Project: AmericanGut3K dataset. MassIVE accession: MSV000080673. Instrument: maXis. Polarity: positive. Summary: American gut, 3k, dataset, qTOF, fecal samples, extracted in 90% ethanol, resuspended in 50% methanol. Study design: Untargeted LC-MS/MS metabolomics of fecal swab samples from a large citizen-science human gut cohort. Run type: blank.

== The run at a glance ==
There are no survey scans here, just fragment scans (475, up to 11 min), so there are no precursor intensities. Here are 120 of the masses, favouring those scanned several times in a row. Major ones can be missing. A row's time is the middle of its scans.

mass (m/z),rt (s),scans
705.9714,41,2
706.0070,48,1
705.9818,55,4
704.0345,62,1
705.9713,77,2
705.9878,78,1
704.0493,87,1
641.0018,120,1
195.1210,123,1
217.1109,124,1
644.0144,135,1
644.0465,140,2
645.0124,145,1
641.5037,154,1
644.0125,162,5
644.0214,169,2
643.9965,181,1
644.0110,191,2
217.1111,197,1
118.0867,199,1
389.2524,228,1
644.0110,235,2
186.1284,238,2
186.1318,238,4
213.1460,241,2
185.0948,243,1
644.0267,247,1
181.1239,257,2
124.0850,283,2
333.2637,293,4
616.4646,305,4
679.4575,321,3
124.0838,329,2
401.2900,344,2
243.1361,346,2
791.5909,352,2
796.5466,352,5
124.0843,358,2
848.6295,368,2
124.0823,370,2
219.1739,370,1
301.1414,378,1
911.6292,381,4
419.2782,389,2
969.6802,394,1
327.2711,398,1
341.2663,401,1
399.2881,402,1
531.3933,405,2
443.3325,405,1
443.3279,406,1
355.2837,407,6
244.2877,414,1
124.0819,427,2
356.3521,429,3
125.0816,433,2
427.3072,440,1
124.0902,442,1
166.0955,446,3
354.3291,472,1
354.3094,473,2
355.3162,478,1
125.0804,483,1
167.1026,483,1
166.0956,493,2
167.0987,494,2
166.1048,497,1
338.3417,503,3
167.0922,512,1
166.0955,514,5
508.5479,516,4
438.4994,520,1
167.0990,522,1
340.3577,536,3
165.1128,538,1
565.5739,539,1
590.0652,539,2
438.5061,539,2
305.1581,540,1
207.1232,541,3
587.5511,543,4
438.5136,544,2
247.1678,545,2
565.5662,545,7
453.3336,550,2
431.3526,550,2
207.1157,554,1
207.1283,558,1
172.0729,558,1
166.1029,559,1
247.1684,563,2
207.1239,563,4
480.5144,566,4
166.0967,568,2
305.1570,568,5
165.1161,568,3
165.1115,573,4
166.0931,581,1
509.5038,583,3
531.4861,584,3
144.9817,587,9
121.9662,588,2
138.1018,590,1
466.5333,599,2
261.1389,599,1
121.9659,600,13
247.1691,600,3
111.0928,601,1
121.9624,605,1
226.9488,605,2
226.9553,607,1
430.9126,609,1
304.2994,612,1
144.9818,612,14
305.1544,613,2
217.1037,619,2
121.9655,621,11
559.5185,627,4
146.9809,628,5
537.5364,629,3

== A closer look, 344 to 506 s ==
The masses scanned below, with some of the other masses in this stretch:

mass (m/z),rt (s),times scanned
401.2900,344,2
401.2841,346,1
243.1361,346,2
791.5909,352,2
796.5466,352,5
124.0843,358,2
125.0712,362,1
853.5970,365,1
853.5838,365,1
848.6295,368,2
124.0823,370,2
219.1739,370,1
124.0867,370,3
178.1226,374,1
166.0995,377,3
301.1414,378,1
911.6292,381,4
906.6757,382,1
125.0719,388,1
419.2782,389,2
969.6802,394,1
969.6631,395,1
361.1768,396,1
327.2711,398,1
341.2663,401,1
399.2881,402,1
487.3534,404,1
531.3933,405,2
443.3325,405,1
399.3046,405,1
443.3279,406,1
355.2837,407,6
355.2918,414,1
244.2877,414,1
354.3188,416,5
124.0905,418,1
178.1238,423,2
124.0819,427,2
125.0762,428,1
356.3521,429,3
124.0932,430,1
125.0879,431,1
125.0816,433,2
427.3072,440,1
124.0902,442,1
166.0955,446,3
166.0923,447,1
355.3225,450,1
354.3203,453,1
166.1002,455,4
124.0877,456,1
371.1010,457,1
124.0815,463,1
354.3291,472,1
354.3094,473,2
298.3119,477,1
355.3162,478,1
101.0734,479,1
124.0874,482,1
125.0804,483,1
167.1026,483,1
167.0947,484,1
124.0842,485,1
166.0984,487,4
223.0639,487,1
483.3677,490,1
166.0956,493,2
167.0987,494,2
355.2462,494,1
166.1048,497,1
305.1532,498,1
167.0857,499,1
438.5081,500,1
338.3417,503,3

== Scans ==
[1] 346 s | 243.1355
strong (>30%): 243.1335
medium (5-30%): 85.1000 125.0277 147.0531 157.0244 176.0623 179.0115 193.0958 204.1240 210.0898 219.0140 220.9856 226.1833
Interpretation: Ion formula probably C14H20NaO2+. A better scan would help confirm this.

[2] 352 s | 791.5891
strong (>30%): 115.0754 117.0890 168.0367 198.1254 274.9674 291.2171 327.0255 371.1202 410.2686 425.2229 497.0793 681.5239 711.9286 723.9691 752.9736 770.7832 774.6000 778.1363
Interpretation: Ion formula probably C42H84N2O9P+. A better scan would help confirm this.

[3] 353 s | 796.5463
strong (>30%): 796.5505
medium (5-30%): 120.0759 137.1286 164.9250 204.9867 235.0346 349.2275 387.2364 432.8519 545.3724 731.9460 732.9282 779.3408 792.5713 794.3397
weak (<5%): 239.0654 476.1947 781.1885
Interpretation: Ion formula probably C42H80NNaO9P+. This ion alone may not settle the call.

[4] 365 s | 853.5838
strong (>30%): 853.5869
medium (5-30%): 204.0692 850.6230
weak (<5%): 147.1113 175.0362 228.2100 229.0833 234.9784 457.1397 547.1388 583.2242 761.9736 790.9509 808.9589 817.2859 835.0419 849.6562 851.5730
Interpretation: Ion formula probably C42H86NaO15+. This ion alone may not settle the call.

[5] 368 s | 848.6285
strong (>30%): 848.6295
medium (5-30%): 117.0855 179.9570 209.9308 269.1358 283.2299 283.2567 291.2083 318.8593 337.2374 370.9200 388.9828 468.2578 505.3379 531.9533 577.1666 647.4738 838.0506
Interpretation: Ion formula probably C42H90NO15+. A better scan would help confirm this. Some main peaks are unassigned, so the spectrum may be mixed.

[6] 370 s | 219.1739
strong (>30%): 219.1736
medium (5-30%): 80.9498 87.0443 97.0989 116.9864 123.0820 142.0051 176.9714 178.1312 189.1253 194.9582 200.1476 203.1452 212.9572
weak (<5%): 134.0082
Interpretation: Ion formula probably C15H23O+. A better scan would help confirm this.

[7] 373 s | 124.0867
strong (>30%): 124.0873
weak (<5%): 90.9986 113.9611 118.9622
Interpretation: C6H10N3+; most likely C6H9N3 as [M+H]+. No structure assigned.

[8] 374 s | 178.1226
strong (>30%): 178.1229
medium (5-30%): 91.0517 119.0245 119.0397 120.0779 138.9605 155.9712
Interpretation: Ion formula probably C11H16NO+.

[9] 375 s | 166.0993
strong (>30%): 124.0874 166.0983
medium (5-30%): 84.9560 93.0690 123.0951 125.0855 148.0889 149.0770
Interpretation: Mass differences fit C2H2O to 124.0874. By mass alone: 93.0690 C7H9+. Formula: undetermined. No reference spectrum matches.

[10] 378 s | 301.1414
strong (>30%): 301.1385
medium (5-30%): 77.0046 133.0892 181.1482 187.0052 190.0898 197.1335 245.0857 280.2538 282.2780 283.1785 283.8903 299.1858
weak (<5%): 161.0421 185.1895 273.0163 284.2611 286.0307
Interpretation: Ion formula probably C16H22NaO4+. A better scan would help confirm this.

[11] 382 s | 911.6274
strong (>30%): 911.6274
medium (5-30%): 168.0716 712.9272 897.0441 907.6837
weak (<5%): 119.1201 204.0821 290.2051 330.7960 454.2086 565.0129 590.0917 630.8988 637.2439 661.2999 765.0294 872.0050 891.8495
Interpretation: Ion formula probably C45H92NaO16+. This ion alone may not settle the call.

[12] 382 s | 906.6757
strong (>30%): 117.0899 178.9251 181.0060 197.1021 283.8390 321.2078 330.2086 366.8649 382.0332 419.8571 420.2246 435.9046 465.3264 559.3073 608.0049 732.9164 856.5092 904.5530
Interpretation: Ion formula probably C45H96NO16+. A better scan would help confirm this.

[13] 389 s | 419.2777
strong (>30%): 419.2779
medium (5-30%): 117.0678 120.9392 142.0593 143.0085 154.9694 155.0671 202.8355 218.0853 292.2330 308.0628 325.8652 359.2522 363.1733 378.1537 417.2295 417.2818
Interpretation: Ion formula probably C25H39O5+. A better scan would help confirm this.

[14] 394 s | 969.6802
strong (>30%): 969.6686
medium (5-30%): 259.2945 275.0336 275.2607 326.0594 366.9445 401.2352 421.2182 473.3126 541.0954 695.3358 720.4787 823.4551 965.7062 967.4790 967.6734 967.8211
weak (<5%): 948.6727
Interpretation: Ion formula probably C54H97O14+. This ion alone may not settle the call.

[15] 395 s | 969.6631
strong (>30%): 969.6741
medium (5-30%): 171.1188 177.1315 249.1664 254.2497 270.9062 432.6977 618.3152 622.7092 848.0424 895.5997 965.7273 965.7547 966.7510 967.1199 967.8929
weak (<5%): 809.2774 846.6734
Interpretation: Ion formula probably C48H98NaO17+. This ion alone may not settle the call.

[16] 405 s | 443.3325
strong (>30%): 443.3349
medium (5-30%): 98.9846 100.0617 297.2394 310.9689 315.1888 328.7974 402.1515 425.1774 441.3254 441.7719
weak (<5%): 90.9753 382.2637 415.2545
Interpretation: Ion formula probably C23H48NaO6+. This ion alone may not settle the call.

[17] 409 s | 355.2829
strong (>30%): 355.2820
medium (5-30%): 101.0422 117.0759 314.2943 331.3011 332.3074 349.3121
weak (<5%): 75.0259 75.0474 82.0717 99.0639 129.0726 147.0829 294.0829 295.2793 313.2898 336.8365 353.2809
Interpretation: Ion formula probably C21H39O4+. A better scan would help confirm this.

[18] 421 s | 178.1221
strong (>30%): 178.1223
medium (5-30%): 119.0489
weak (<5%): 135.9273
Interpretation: Composition C11H16NO+; not identified further. A better scan would help confirm this. (p = 0.97).
Peak formulas, by exact mass:
  119.0489 = C8H7O+
  178.1223 = C11H16NO+ (precursor)

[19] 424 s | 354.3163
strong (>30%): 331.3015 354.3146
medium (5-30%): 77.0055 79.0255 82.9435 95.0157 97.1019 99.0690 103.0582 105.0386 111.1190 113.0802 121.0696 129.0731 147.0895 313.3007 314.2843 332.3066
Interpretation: By mass alone: 97.1019 C7H13+. Formula: undetermined. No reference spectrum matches.

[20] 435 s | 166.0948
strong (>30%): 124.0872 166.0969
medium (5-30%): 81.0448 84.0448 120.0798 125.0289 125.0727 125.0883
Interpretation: By mass alone: 120.0798 C8H10N+, 84.0448 C4H6NO+. Formula: undetermined. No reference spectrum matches.

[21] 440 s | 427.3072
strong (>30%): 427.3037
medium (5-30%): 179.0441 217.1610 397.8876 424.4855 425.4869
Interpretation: Ion formula probably C25H39N4O2+.

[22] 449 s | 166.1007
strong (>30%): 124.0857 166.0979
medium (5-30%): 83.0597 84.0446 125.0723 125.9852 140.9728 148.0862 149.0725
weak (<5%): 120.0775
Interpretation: Formula: undetermined. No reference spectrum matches.

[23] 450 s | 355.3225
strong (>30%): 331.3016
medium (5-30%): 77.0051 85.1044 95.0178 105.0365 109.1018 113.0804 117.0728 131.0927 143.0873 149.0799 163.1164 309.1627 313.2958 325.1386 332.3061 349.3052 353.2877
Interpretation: By mass alone: 109.1018 C8H13+. Formula: undetermined. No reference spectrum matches.

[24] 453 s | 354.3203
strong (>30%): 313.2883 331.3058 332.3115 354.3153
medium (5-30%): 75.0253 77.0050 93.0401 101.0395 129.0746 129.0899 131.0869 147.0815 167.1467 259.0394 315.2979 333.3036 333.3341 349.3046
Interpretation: Formula: undetermined. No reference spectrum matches.

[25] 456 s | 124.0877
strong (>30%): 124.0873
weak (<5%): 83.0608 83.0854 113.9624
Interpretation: Ion formula probably C6H10N3+. A better scan would help confirm this. (p = 0.78).
Peak formulas, by exact mass:
  83.0608 = C4H7N2+
  124.0873 = C6H10N3+ (precursor)

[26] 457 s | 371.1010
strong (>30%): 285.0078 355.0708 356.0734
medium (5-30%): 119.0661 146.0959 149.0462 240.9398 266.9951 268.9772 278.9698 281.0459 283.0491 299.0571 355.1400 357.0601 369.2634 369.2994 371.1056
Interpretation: Likely siloxane background ion. (p = 0.95)

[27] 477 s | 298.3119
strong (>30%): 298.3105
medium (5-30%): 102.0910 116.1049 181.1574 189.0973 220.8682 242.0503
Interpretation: Ion formula probably C19H40NO+. A better scan would help confirm this.

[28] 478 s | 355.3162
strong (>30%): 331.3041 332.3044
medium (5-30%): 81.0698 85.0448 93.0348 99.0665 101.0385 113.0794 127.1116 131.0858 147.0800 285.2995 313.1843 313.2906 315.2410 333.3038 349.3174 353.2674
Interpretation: By mass alone: 131.0858 C10H11+, 101.0385 C8H5+, 81.0698 C6H9+. Formula: undetermined. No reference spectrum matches.

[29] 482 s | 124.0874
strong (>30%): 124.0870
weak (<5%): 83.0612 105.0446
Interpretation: Ion formula probably C6H10N3+. A better scan would help confirm this. (p = 0.86).
Peak formulas, by exact mass:
  83.0612 = C4H7N2+
  124.0870 = C6H10N3+ (precursor)

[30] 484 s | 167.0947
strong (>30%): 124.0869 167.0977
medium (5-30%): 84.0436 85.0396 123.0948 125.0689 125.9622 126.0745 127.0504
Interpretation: By mass alone: 85.0396 C3H5N2O+. Formula: undetermined. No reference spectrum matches.

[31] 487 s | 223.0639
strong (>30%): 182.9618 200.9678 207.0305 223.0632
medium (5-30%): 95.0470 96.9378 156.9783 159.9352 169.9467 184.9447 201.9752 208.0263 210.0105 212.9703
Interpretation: Ion formula probably C9H19S3+. A better scan would help confirm this. Some main peaks are unassigned, so the spectrum may be mixed.

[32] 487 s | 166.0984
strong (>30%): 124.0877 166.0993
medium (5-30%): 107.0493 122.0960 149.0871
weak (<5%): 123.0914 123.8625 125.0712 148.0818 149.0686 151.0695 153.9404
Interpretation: Mass differences fit C2H2O to 124.0877. Tentative formulas, best first: C8H12N3O+ 0.68. The first would be C8H11N3O as [M+H]+. If C8H12N3O+: assigned product ions: 125.0712 C6H9N2O+, 123.0914 C7H11N2+, 107.0493 C7H7O+. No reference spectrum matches.

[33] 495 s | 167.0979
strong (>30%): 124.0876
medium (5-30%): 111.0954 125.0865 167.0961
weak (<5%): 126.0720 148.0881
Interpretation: C6H13N3NaO+; most likely C6H13N3O as [M+Na]+. No structure assigned. What was isolated is the M+1 isotope of that ion. (p = 0.73)

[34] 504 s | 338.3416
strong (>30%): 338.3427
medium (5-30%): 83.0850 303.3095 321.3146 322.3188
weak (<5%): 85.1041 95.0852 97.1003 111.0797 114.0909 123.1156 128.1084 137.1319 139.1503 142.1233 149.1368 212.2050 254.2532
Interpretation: Likely the lipid FA 22:1 amide (C22H43NO, [M+H]+). (p = 0.89).
Peak formulas, by exact mass:
  83.0850 = C6H11+
  95.0852 = C7H11+
  97.1003 = C7H13+
  111.0797 = C7H11O+
  114.0909 = C6H12NO+
  123.1156 = C9H15+
  137.1319 = C10H17+
  142.1233 = C8H16NO+
  321.3146 = C22H41O+
  338.3427 = C22H44NO+ (precursor)

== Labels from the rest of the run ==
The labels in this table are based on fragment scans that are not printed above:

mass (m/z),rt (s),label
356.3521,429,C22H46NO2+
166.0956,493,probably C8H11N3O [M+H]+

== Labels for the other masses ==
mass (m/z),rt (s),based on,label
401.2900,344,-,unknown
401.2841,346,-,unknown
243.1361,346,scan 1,tentatively C14H20NaO2+
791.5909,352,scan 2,tentatively C42H84N2O9P+
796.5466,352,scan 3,tentatively C42H80NNaO9P+
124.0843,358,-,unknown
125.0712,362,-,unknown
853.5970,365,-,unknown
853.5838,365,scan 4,tentatively C42H86NaO15+
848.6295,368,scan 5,tentatively C42H90NO15+ (the spectrum may be mixed)
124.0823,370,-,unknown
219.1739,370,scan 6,tentatively C15H23O+
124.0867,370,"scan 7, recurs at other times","probably C6H9N3 [M+H]+ (perhaps background, or a peak's tail)"
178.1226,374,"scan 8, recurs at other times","tentatively C11H16NO+ (perhaps background, or a peak's tail)"
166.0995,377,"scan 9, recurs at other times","unknown (perhaps background, or a peak's tail)"
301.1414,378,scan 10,tentatively C16H22NaO4+
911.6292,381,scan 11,tentatively C45H92NaO16+
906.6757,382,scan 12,tentatively C45H96NO16+
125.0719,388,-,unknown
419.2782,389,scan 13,tentatively C25H39O5+
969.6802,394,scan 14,tentatively C54H97O14+
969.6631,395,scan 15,tentatively C48H98NaO17+
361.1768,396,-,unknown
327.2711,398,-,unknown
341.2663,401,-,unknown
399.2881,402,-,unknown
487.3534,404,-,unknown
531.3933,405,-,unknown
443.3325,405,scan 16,tentatively C23H48NaO6+
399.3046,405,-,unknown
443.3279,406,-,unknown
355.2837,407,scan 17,tentatively C21H39O4+
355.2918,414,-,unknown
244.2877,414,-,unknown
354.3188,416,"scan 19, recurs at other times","unknown (perhaps background, or a peak's tail)"
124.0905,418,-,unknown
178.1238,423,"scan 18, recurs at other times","probably C11H16NO+ (perhaps background, or a peak's tail)"
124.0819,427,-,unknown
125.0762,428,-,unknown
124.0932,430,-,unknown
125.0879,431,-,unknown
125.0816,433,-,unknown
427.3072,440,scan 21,tentatively C25H39N4O2+
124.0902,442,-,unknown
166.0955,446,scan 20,unknown
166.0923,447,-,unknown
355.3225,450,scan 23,unknown
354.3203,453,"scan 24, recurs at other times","unknown (perhaps background, or a peak's tail)"
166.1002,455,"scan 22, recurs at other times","unknown (perhaps background, or a peak's tail)"
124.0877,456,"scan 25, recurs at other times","tentatively C6H10N3+ (perhaps background, or a peak's tail)"
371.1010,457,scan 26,probably a siloxane background ion
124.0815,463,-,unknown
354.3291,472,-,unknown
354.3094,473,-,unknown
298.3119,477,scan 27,tentatively C19H40NO+
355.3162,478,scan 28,unknown
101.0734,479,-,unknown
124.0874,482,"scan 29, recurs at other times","tentatively C6H10N3+ (perhaps background, or a peak's tail)"
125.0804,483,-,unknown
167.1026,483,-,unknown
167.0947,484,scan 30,unknown
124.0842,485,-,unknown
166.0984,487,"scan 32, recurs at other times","unknown (perhaps background, or a peak's tail)"
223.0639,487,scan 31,tentatively C9H19S3+ (the spectrum may be mixed)
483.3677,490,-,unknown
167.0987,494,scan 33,perhaps an isotope peak of C6H13N3NaO+
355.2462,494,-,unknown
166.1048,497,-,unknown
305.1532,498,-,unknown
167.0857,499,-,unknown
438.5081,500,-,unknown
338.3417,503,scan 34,"likely FA 22:1 amide, C22H43NO [M+H]+, usually a lab contaminant"